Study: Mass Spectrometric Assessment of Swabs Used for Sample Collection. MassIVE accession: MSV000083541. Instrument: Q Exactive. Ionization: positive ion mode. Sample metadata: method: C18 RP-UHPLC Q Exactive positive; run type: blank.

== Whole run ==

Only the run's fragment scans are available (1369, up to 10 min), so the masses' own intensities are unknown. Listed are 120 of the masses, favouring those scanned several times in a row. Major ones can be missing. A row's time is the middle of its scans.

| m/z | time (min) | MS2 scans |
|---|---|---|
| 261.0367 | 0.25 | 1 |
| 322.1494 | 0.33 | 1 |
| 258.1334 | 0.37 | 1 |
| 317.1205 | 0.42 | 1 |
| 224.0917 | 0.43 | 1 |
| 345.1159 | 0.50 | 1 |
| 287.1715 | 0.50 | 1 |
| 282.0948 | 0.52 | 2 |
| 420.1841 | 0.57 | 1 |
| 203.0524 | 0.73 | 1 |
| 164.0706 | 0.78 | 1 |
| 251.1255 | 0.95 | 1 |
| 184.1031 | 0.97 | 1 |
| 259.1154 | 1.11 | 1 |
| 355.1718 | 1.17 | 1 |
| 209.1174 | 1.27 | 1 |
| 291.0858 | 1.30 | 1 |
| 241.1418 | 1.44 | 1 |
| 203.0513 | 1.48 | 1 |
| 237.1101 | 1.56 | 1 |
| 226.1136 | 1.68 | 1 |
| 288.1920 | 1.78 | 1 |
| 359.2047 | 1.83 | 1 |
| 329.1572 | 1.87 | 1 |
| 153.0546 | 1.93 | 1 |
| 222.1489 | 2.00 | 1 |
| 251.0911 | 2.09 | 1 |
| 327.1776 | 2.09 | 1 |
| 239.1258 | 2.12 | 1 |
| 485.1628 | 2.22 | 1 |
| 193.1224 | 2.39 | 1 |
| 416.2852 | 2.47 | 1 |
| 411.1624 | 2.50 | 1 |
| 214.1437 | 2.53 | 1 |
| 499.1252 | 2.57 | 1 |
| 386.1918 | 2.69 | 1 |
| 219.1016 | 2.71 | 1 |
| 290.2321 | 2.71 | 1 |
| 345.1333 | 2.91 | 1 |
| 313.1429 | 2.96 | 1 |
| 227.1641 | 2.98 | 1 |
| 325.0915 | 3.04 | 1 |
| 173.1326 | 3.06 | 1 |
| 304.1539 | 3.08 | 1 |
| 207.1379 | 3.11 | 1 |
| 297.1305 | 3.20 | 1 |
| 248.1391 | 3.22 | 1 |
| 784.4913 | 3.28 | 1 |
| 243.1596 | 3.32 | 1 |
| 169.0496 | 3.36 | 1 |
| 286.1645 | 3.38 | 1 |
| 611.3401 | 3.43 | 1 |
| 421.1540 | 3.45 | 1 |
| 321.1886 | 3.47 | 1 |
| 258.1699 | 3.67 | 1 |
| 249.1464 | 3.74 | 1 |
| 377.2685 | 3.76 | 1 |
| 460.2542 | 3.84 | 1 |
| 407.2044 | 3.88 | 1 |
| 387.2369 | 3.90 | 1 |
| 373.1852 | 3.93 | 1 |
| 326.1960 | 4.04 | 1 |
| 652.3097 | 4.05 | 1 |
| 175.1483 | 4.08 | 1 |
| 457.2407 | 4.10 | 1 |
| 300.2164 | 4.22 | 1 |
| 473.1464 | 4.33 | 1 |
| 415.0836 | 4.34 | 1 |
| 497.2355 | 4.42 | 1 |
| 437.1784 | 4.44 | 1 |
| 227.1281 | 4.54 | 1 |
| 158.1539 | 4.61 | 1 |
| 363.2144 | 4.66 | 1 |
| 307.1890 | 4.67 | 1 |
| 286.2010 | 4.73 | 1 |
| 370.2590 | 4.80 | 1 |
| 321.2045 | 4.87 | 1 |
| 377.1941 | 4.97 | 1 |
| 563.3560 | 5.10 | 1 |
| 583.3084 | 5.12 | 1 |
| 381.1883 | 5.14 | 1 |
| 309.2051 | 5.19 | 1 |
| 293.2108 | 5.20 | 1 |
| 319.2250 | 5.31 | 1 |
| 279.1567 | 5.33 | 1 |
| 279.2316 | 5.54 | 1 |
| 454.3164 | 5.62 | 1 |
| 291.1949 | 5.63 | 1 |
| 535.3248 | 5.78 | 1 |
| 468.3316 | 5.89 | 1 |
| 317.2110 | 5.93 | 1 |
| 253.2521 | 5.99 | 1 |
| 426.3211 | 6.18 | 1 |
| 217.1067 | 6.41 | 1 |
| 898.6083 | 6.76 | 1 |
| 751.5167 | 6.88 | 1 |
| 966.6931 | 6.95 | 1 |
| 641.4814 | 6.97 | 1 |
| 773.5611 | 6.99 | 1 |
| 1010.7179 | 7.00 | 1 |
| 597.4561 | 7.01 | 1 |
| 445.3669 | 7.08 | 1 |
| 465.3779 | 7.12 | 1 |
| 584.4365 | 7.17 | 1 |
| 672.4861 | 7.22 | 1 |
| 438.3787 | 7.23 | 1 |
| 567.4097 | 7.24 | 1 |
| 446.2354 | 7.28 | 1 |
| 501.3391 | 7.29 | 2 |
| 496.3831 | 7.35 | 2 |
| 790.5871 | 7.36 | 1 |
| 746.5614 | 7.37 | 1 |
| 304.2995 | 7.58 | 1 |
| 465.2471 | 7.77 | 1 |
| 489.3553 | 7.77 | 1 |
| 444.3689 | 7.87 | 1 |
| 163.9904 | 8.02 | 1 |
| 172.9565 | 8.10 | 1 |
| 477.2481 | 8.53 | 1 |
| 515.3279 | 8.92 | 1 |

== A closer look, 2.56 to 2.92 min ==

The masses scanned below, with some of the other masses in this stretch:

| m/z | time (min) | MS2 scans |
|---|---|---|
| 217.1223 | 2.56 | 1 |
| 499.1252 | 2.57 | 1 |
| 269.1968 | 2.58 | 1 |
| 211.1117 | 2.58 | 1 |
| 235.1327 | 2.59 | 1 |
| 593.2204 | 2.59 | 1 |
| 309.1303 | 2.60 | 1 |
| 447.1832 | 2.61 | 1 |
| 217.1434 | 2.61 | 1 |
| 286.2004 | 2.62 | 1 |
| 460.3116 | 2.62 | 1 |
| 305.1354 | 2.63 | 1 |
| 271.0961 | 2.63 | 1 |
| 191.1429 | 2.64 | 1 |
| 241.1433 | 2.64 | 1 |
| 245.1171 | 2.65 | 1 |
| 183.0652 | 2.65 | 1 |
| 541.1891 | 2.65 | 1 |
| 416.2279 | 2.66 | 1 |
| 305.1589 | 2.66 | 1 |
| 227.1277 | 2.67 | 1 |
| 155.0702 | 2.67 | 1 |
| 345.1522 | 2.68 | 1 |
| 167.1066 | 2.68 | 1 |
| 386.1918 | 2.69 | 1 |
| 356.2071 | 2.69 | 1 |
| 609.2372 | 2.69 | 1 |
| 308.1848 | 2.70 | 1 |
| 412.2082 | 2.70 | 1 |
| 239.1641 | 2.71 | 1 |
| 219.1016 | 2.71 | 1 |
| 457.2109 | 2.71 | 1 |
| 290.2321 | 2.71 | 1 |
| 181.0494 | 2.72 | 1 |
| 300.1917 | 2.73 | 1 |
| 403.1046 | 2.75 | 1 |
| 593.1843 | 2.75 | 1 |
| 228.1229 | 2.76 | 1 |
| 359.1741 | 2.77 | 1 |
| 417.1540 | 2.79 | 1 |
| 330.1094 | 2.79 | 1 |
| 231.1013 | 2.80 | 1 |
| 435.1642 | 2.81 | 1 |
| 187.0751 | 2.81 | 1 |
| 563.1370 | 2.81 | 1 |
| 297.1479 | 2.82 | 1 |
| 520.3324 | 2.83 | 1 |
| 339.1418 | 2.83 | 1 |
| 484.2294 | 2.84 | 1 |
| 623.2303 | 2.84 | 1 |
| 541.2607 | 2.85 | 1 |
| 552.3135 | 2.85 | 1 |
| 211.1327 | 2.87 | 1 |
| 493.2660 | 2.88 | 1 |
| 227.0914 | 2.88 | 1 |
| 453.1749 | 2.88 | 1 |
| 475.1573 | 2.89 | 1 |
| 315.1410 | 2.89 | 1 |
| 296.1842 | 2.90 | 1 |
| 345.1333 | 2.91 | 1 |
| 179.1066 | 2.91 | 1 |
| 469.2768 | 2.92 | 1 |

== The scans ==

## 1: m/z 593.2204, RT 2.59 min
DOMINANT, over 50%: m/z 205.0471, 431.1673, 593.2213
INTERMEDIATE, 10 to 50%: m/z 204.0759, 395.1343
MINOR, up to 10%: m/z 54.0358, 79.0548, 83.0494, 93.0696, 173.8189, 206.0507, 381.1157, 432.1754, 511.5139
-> C27H38NaO13+; most likely C27H38O13 as [M+Na]+. No structure assigned. Likely class: Lignan glycosides.
Peaks: 593.2213: C27H38NaO13+ (precursor); 431.1673: C21H28NaO8+; 395.1343: C19H23O9+; 381.1157: C16H22NaO9+; 205.0471: C9H10NaO4+; 204.0759: C10H13NaO3+•; 93.0696: C7H9+; 83.0494: C5H7O+; 79.0548: C6H7+
Candidates for C27H38O13 [M+Na]+, with the chance of each: 14% COc1cc(CCCO)ccc1OC(CO)C(O)c1cc(OC)c(OC2OC(CO)C(O)C(O)C2O)c(OC)c1 (in silico); 86% other

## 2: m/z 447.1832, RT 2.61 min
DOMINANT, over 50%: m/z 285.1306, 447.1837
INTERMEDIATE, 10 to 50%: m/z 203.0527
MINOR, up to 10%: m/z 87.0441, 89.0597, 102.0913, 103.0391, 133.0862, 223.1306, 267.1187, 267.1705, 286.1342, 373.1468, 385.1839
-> C18H32NaO11+; most likely C18H32O11 as [M+Na]+. No structure assigned.
Peaks: 447.1837: C18H32NaO11+ (precursor); 385.1839: C17H30NaO8+ (CH2O3 lost); 373.1468: C15H26NaO9+ (C3H6O2 lost); 285.1306: C12H22NaO6+; 223.1306: C11H20NaO3+; 203.0527: C6H12NaO6+; 133.0862: C6H13O3+; 103.0391: C4H7O3+; 89.0597: C4H9O2+; 87.0441: C4H7O2+

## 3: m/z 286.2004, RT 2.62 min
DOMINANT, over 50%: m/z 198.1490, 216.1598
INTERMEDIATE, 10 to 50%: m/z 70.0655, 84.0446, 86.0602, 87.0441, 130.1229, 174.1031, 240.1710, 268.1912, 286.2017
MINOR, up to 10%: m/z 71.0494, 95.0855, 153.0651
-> Composition C15H28NO4+; not identified further.
Peaks: 286.2017: C15H28NO4+ (precursor); 268.1912: C15H26NO3+ (H2O lost); 216.1598: C11H22NO3+ (C4H6O lost); 198.1490: C11H20NO2+ (C4H8O2 lost); 174.1031: C12H14O+•; 130.1229: C7H16NO+; 95.0855: C7H11+; 87.0441: C4H7O2+; 86.0602: C4H8NO+; 84.0446: C4H6NO+; 71.0494: C4H7O+; 70.0655: C4H8N+

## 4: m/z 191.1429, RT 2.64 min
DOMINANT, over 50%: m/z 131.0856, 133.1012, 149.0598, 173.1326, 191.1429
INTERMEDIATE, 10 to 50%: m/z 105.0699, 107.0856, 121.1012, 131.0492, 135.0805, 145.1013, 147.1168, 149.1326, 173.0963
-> Composition C13H19O+; not identified further.
Peaks: 191.1429: C13H19O+ (precursor); 173.1326: C13H17+ (H2O lost); 149.1326: C11H17+ (C2H2O lost); 147.1168: C11H15+ (C2H4O lost); 145.1013: C11H13+ (C2H6O lost); 135.0805: C9H11O+ (C4H8 lost); 133.1012: C10H13+ (C3H6O lost); 131.0856: C10H11+ (C3H8O lost); 121.1012: C9H13+ (C4H6O lost); 107.0856: C8H11+ (C5H8O lost); 105.0699: C8H9+ (C5H10O lost)

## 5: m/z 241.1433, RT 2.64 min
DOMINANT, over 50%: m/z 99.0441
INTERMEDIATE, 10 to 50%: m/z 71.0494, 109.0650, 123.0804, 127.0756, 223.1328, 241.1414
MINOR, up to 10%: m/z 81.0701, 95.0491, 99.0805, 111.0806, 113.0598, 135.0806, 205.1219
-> Composition C13H21O4+; not identified further.
Peaks: 241.1414: C13H21O4+ (precursor); 223.1328: C13H19O3+ (H2O lost); 205.1219: C13H17O2+ (2 H2O lost); 135.0806: C9H11O+; 127.0756: C7H11O2+; 123.0804: C8H11O+; 113.0598: C6H9O2+; 111.0806: C7H11O+; 109.0650: C7H9O+; 99.0805: C6H11O+; 99.0441: C5H7O2+; 95.0491: C6H7O+; 81.0701: C6H9+; 71.0494: C4H7O+
Candidates for C13H20O4 [M+H]+, with the chance of each: 10% tridecane-2,5,8,11-tetrone, CCC(=O)CCC(=O)CCC(=O)CCC(C)=O; 6% tridecane-2,5,8,12-tetrone, CC(=O)CCCC(=O)CCC(=O)CCC(C)=O; 6% tridecane-2,5,9,12-tetrone, CC(=O)CCC(=O)CCCC(=O)CCC(C)=O; 78% other

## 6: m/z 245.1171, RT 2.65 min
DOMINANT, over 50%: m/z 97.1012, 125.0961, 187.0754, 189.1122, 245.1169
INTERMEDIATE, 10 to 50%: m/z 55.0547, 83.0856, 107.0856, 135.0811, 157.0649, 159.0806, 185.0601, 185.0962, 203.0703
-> Composition C15H17O3+; not identified further. This scan alone may not settle the call.
Peaks: 245.1169: C15H17O3+ (precursor); 203.0703: C12H11O3+ (C3H6 lost); 187.0754: C12H11O2+ (C3H6O lost); 185.0962: C13H13O+ (C2H4O2 lost); 185.0601: C12H9O2+ (C3H8O lost); 159.0806: C11H11O+ (C4H6O2 lost); 157.0649: C11H9O+ (C4H8O2 lost); 135.0811: C9H11O+; 125.0961: C8H13O+; 107.0856: C8H11+; 97.1012: C7H13+; 83.0856: C6H11+; 55.0547: C4H7+

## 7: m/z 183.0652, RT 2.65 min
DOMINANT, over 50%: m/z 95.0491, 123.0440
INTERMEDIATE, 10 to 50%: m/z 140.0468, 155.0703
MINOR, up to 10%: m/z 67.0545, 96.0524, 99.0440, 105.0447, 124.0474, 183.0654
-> C9H11O4+; most likely C9H10O4 as [M+H]+. No structure assigned.
Peaks: 183.0654: C9H11O4+ (precursor); 155.0703: C8H11O3+ (CO lost); 140.0468: C7H8O3+•; 123.0440: C7H7O2+ (C2H4O2 lost); 95.0491: C6H7O+ (C3H4O3 lost)
Candidates for C9H10O4 [M+H]+, with the chance of each: 29% Syringaldehyde, COc1cc(C=O)cc(OC)c1O; 3% 5-hydroxy-2,4-dimethoxybenzaldehyde, COc1cc(OC)c(C=O)cc1O; 3% 4-hydroxy-2,5-dimethoxybenzaldehyde, COc1cc(C=O)c(OC)cc1O; 65% other

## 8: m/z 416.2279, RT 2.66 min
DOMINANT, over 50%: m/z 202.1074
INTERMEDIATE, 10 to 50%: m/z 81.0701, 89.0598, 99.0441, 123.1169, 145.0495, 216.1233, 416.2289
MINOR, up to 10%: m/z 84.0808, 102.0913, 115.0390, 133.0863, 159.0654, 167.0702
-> C20H34NO8+; most likely C20H33NO8 as [M+H]+. No structure assigned.
Peaks: 416.2289: C20H34NO8+ (precursor); 216.1233: C10H18NO4+; 202.1074: C9H16NO4+; 167.0702: C9H11O3+; 159.0654: C7H11O4+; 145.0495: C6H9O4+; 133.0863: C6H13O3+; 123.1169: C9H15+; 115.0390: C5H7O3+; 102.0913: C5H12NO+; 99.0441: C5H7O2+; 89.0598: C4H9O2+; 84.0808: C5H10N+; 81.0701: C6H9+

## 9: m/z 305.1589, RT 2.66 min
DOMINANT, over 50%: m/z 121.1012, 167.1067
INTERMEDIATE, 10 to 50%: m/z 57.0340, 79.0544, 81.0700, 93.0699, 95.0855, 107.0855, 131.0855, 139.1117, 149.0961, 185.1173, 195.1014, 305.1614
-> C14H25O7+; most likely C14H24O7 as [M+H]+. No structure assigned.
Peaks: 305.1614: C14H25O7+ (precursor); 195.1014: C11H15O3+; 185.1173: C10H17O3+; 167.1067: C10H15O2+; 149.0961: C10H13O+; 139.1117: C9H15O+; 131.0855: C10H11+; 121.1012: C9H13+; 107.0855: C8H11+; 95.0855: C7H11+; 93.0699: C7H9+; 81.0700: C6H9+; 79.0544: C6H7+; 57.0340: C3H5O+

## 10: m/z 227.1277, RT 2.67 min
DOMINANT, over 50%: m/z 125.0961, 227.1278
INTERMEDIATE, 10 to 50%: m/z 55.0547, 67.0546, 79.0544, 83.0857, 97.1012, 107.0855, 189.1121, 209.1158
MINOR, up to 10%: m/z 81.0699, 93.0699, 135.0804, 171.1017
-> Composition C12H19O4+; not identified further.
Peaks: 227.1278: C12H19O4+ (precursor); 189.1121: C9H17O4+ (C3H2 lost); 171.1017: C9H15O3+ (C3H4O lost); 135.0804: C9H11O+ (C3H8O3 lost); 125.0961: C8H13O+; 107.0855: C8H11+; 97.1012: C7H13+; 93.0699: C7H9+; 83.0857: C6H11+; 81.0699: C6H9+; 79.0544: C6H7+; 67.0546: C5H7+; 55.0547: C4H7+

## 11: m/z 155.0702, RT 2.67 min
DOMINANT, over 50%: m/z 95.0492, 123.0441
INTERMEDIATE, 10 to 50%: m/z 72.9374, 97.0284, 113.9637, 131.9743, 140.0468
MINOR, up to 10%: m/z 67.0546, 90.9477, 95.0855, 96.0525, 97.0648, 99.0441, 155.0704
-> Composition C8H11O3+; not identified further. Likely class: Phenols.
Peaks: 155.0704: C8H11O3+ (precursor); 140.0468: C7H8O3+•; 123.0441: C7H7O2+ (CH4O lost); 97.0648: C6H9O+ (C2H2O2 lost); 97.0284: C5H5O2+ (C3H6O lost); 95.0492: C6H7O+ (C2H4O2 lost); 67.0546: C5H7+ (C3H4O3 lost)

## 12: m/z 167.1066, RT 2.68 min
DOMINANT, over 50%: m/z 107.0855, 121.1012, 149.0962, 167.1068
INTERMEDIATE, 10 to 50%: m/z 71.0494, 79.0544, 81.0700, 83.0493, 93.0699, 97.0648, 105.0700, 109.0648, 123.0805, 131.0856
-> Composition C10H15O2+; not identified further.
Peaks: 167.1068: C10H15O2+ (precursor); 149.0962: C10H13O+ (H2O lost); 131.0856: C10H11+ (2 H2O lost); 123.0805: C8H11O+ (C2H4O lost); 121.1012: C9H13+ (CH2O2 lost); 109.0648: C7H9O+ (C3H6O lost); 107.0855: C8H11+ (C2H4O2 lost); 105.0700: C8H9+ (C2H6O2 lost); 97.0648: C6H9O+ (C4H6O lost); 93.0699: C7H9+ (C3H6O2 lost); 83.0493: C5H7O+ (C5H8O lost); 81.0700: C6H9+ (C4H6O2 lost); 79.0544: C6H7+ (C4H8O2 lost); 71.0494: C4H7O+ (C6H8O lost)

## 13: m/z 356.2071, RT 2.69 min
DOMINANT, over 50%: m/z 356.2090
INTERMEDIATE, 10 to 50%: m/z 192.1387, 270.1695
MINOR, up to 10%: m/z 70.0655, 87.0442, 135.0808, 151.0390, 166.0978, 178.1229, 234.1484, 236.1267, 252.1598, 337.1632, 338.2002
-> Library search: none. Ranked ion formulas (unconfirmed): C18H30NO6+, score 0.81. Under C18H30NO6+: peaks explained: 270.1695 C14H24NO4+, 252.1598 C14H22NO3+, 234.1484 C14H20NO2+, 192.1387 C12H18NO+, 178.1229 C11H16NO+, 151.0390 C8H7O3+, 135.0808 C9H11O+, 87.0442 C4H7O2+, 70.0655 C4H8N+.

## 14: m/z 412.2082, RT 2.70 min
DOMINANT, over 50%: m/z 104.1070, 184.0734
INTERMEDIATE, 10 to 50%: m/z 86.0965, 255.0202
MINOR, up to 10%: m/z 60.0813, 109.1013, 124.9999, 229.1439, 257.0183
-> Tentatively the lipid LPC 9:1;O (C17H34NO8P, [M+H]+).
Peaks: 229.1439: C12H21O4+; 184.0734: C5H15NO4P+; 124.9999: C2H6O4P+; 104.1070: C5H14NO+; 86.0965: C5H12N+

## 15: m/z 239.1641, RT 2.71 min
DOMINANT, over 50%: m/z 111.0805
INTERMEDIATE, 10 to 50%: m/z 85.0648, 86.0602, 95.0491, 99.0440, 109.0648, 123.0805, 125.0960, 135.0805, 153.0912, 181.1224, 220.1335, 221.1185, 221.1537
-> Composition C14H23O3+; not identified further.
Peaks: 221.1537: C14H21O2+ (H2O lost); 181.1224: C11H17O2+ (C3H6O lost); 153.0912: C9H13O2+ (C5H10O lost); 135.0805: C9H11O+; 125.0960: C8H13O+; 123.0805: C8H11O+; 111.0805: C7H11O+; 109.0648: C7H9O+; 99.0440: C5H7O2+; 95.0491: C6H7O+; 85.0648: C5H9O+

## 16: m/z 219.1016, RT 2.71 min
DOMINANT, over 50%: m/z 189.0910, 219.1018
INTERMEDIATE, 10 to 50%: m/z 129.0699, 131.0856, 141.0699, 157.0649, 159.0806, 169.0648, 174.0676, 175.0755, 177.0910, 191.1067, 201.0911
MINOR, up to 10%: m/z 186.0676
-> Composition C13H15O3+; not identified further.
Peaks: 219.1018: C13H15O3+ (precursor); 201.0911: C13H13O2+ (H2O lost); 191.1067: C12H15O2+ (CO lost); 189.0910: C12H13O2+ (CH2O lost); 186.0676: C12H10O2+•; 177.0910: C11H13O2+ (C2H2O lost); 175.0755: C11H11O2+ (C2H4O lost); 174.0676: C11H10O2+•; 169.0648: C12H9O+; 159.0806: C11H11O+ (C2H4O2 lost); 157.0649: C11H9O+ (C2H6O2 lost); 141.0699: C11H9+ (C2H6O3 lost); 131.0856: C10H11+ (C3H4O3 lost); 129.0699: C10H9+ (C3H6O3 lost)

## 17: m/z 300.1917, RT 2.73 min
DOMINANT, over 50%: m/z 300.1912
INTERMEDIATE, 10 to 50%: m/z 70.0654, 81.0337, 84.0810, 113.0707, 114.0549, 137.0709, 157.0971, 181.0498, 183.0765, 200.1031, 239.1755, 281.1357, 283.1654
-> C14H26N3O4+; most likely C14H25N3O4 as [M+H]+. No structure assigned.
Peaks: 300.1912: C14H26N3O4+ (precursor); 283.1654: C14H23N2O4+ (NH3 lost); 239.1755: C13H23N2O2+ (CH3NO2 lost); 200.1031: C8H14N3O3+; 183.0765: C8H11N2O3+; 157.0971: C7H13N2O2+; 137.0709: C7H9N2O+; 114.0549: C5H8NO2+; 113.0707: C5H9N2O+; 84.0810: C5H10N+; 81.0337: C5H5O+; 70.0654: C4H8N+

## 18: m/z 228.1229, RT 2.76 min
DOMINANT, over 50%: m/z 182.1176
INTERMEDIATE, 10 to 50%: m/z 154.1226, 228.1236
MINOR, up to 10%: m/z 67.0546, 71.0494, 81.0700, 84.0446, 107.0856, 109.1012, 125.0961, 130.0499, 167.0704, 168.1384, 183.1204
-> C11H18NO4+; most likely C11H17NO4 as [M+H]+. No structure assigned. Likely class: Carboxylic acids and derivatives.
Peaks: 228.1236: C11H18NO4+ (precursor); 182.1176: C10H16NO2+ (CH2O2 lost); 167.0704: C9H11O3+ (C2H7NO lost); 154.1226: C9H16NO+ (C2H2O3 lost); 130.0499: C5H8NO3+ (C6H10O lost); 125.0961: C8H13O+; 109.1012: C8H13+; 107.0856: C8H11+; 84.0446: C4H6NO+; 81.0700: C6H9+; 71.0494: C4H7O+; 67.0546: C5H7+

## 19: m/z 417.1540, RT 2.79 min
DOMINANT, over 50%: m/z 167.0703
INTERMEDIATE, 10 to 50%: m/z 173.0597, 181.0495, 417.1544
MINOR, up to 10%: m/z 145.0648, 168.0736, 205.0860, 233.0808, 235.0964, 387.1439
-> Composition C22H25O8+; not identified further.
Peaks: 417.1544: C22H25O8+ (precursor); 387.1439: C21H23O7+ (CH2O lost); 233.0808: C13H13O4+; 205.0860: C12H13O3+; 181.0495: C9H9O4+; 173.0597: C11H9O2+; 167.0703: C9H11O3+; 145.0648: C10H9O+

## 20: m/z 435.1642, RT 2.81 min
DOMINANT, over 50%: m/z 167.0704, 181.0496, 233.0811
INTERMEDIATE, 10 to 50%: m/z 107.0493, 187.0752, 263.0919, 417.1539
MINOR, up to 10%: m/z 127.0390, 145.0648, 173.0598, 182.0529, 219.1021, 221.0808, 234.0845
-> C22H27O9+; most likely C22H26O9 as [M+H]+. No structure assigned. Likely class: Furanoid lignans.
Peaks: 417.1539: C22H25O8+ (H2O lost); 263.0919: C14H15O5+; 233.0811: C13H13O4+; 221.0808: C12H13O4+; 219.1021: C13H15O3+; 187.0752: C12H11O2+; 181.0496: C9H9O4+; 173.0598: C11H9O2+; 167.0704: C9H11O3+; 145.0648: C10H9O+; 127.0390: C6H7O3+; 107.0493: C7H7O+
Candidates for C22H26O9 [M+H]+, with the chance of each: 45% Ciwujiatone, COc1cc(C(=O)C2COC(c3cc(OC)c(O)c(OC)c3)C2CO)cc(OC)c1O; 3% COc1cc(C2OCC3C2COC3(O)c2cc(OC)c(O)c(OC)c2)cc(OC)c1O (in silico); 52% other

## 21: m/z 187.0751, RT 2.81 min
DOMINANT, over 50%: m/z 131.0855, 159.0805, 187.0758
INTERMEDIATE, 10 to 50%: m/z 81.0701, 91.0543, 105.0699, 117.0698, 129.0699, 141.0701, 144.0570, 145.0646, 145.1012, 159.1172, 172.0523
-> Composition C12H11O2+; not identified further.
Peaks: 187.0758: C12H11O2+ (precursor); 172.0523: C11H8O2+•; 159.0805: C11H11O+ (CO lost); 145.0646: C10H9O+ (C2H2O lost); 144.0570: C10H8O+•; 141.0701: C11H9+ (CH2O2 lost); 131.0855: C10H11+ (C2O2 lost); 129.0699: C10H9+ (C2H2O2 lost); 117.0698: C9H9+ (C3H2O2 lost); 105.0699: C8H9+ (C4H2O2 lost); 91.0543: C7H7+ (C5H4O2 lost)

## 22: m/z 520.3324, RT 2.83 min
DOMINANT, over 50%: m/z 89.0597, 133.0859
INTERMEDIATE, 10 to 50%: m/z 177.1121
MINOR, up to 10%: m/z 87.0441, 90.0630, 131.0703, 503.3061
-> undecaethylene glycol, C22H46O12, [M+NH4]+, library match (level 2). SMILES OCCOCCOCCOCCOCCOCCOCCOCCOCCOCCOCCO.
Peaks: 503.3061: C22H47O12+ (NH3 lost); 177.1121: C8H17O4+; 133.0859: C6H13O3+; 131.0703: C6H11O3+; 89.0597: C4H9O2+; 87.0441: C4H7O2+

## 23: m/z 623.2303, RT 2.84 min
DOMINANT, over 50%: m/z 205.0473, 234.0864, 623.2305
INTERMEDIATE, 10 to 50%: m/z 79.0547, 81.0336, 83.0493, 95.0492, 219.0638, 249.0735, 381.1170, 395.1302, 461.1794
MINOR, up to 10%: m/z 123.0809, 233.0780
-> C28H40NaO14+; most likely C28H40O14 as [M+Na]+. No structure assigned.
Peaks: 623.2305: C28H40NaO14+ (precursor); 461.1794: C22H30NaO9+; 395.1302: C17H24NaO9+; 249.0735: C11H14NaO5+; 234.0864: C11H15NaO4+•; 233.0780: C11H14NaO4+; 219.0638: C10H12NaO4+; 205.0473: C9H10NaO4+; 123.0809: C8H11O+; 95.0492: C6H7O+; 83.0493: C5H7O+; 81.0336: C5H5O+; 79.0547: C6H7+
Candidates for C28H40O14 [M+Na]+, with the chance of each: 16% COc1cc(CCCO)cc(OC)c1OC(CO)C(O)c1cc(OC)c(OC2OC(CO)C(O)C(O)C2O)c(OC)c1 (in silico); 84% other

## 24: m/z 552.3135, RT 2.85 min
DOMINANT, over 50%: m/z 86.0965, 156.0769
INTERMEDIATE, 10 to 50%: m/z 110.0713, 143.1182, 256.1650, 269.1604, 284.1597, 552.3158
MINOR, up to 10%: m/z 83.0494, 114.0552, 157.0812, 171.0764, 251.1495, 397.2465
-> Composition C25H42N7O7+; not identified further.
Peaks: 552.3158: C25H42N7O7+ (precursor); 256.1650: C12H22N3O3+; 156.0769: C6H10N3O2+; 143.1182: C7H15N2O+; 110.0713: C5H8N3+; 86.0965: C5H12N+

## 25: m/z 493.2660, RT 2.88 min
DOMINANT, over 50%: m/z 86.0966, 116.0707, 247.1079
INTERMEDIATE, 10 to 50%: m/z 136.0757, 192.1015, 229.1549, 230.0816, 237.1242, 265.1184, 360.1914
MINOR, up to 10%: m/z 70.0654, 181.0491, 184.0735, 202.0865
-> Tentative composition C24H37N4O7+.
Peaks: 360.1914: C19H26N3O4+; 265.1184: C13H17N2O4+; 247.1079: C13H15N2O3+; 237.1242: C12H17N2O3+; 230.0816: C13H12NO3+; 229.1549: C11H21N2O3+; 192.1015: C11H14NO2+; 136.0757: C8H10NO+; 116.0707: C5H10NO2+; 86.0966: C5H12N+; 70.0654: C4H8N+
Candidates for C24H36N4O7 [M+H]+, with the chance of each: 4% CC(C)CC(N)C(=O)NC(Cc1ccc(O)cc1)C(=O)NC(C(=O)N1CCCC1C(=O)O)C(C)O (in silico); 3% CC(C)CC(NC(=O)C(Cc1ccc(O)cc1)NC(=O)C(N)C(C)O)C(=O)N1CCCC1C(=O)O (in silico); 3% CCC(C)C(NC(=O)C(Cc1ccc(O)cc1)NC(=O)C(N)C(C)O)C(=O)N1CCCC1C(=O)O (in silico); 90% other

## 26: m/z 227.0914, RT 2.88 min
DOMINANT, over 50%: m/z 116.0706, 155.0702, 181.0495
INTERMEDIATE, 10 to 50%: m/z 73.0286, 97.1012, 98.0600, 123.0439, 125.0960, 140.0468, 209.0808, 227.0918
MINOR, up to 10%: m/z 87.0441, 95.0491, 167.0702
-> Tentatively COc1cc(C(=O)CCO)cc(OC)c1O (C11H14O5, [M+H]+).
Peaks: 227.0918: C11H15O5+ (precursor); 209.0808: C11H13O4+ (H2O lost); 181.0495: C9H9O4+ (C2H6O lost); 167.0702: C9H11O3+ (C2H4O2 lost); 155.0702: C8H11O3+ (C3H4O2 lost); 140.0468: C7H8O3+•; 125.0960: C8H13O+; 123.0439: C7H7O2+; 97.1012: C7H13+; 95.0491: C6H7O+; 87.0441: C4H7O2+; 73.0286: C3H5O2+
Candidates for C11H14O5 [M+H]+, with the chance of each: 70% COc1cc(C(=O)CCO)cc(OC)c1O; 30% other

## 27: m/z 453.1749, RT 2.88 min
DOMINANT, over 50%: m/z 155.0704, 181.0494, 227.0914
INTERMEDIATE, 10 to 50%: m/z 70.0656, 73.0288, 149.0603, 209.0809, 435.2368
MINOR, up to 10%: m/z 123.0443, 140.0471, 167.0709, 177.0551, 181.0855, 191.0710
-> Comes out with scan 26, and the two masses fit one molecule, C11H14O5, as [M+H]+ there and [2M+H]+ here. From this scan alone: Possibly a dimer of the ion at 227.0914. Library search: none. No confident formula. Low-mass fragments fit 167.0709 C9H11O3+, 155.0704 C8H11O3+, 123.0443 C7H7O2+, 73.0288 C3H5O2+, 70.0656 C4H8N+. Possible markers: 70.0656 (proline immonium).

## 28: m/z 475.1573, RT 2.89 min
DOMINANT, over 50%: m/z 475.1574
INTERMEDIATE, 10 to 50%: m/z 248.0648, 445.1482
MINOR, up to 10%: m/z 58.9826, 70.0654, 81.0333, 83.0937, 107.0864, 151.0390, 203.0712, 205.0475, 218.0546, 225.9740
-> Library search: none. No confident formula. Precursor loses CH2O to 445.1482. Low-mass fragments fit 81.0333 C5H5O+, 70.0654 C4H8N+. Possible markers: 70.0654 (proline immonium).

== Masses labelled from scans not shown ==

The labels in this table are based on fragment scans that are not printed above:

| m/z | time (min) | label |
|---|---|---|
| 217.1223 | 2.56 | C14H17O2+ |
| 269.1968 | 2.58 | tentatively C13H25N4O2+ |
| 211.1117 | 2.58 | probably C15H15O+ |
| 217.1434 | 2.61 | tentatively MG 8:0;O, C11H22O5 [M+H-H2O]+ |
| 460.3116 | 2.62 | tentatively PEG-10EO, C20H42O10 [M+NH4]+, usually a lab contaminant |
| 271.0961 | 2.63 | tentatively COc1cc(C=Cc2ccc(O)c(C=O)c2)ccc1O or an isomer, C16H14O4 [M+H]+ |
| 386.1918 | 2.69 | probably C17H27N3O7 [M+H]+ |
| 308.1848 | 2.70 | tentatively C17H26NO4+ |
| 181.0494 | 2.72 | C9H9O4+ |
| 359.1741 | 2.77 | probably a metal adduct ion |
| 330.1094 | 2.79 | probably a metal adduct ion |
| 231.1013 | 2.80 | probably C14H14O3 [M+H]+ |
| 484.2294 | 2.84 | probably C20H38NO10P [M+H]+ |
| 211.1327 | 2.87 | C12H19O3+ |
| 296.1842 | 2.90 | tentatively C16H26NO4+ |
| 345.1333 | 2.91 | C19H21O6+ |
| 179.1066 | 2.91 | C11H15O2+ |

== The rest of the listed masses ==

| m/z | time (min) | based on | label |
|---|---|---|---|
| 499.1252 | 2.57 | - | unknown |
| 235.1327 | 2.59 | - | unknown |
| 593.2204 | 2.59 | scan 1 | probably C27H38O13 [M+Na]+ |
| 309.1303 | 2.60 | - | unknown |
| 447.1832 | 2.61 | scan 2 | probably C18H32O11 [M+Na]+ |
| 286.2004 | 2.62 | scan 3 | C15H28NO4+ |
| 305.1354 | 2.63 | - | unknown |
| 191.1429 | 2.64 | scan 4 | C13H19O+ |
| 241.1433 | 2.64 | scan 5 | C13H21O4+ |
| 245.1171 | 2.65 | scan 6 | probably C15H17O3+ |
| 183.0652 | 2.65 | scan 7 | probably C9H10O4 [M+H]+ |
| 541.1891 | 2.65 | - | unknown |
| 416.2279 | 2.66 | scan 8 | probably C20H33NO8 [M+H]+ |
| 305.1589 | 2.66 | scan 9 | probably C14H24O7 [M+H]+ |
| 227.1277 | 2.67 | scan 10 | C12H19O4+ |
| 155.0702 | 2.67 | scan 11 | C8H11O3+ |
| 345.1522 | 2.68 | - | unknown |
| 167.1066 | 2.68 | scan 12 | C10H15O2+ |
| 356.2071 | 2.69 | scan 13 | unknown |
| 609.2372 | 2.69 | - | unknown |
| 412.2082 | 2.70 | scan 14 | tentatively LPC 9:1;O, C17H34NO8P [M+H]+ |
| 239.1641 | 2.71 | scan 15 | C14H23O3+ |
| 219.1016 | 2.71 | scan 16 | C13H15O3+ |
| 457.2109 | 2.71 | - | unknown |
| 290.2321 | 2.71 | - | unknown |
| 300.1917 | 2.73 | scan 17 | probably C14H25N3O4 [M+H]+ |
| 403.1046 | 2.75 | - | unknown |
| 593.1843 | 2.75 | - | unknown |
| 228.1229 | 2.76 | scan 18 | probably C11H17NO4 [M+H]+ |
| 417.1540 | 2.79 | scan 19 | C22H25O8+ |
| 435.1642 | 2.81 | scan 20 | probably C22H26O9 [M+H]+ |
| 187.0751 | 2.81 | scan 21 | C12H11O2+ |
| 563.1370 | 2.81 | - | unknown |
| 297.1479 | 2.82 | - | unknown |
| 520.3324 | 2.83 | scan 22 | putatively undecaethylene glycol, C22H46O12 [M+NH4]+, usually a lab contaminant |
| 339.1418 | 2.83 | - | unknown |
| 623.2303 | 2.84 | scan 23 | probably C28H40O14 [M+Na]+ |
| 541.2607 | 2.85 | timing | probably [M+K]+ of the molecule that gives 520.3324 (putatively undecaethylene glycol), usually a lab contaminant |
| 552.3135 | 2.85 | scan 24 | C25H42N7O7+ |
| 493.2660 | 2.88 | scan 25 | tentatively C24H37N4O7+ |
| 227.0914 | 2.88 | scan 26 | tentatively COc1cc(C(=O)CCO)cc(OC)c1O, C11H14O5 [M+H]+ |
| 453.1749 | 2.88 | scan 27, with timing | probably [2M+H]+ of the molecule that gives 227.0914 (tentatively COc1cc(C(=O)CCO)cc(OC)c1O) |
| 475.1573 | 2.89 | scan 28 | unknown |
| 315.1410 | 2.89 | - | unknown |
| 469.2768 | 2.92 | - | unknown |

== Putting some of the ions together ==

- At 2.83 min, 2 masses probably come from one molecule, putatively undecaethylene glycol (C22H46O12), usually a lab contaminant: 520.3324 [M+NH4]+ and 541.2607 [M+K]+.
- At 2.88 min, 2 masses probably come from one molecule, tentatively COc1cc(C(=O)CCO)cc(OC)c1O (C11H14O5): 227.0914 [M+H]+ and 453.1749 [2M+H]+.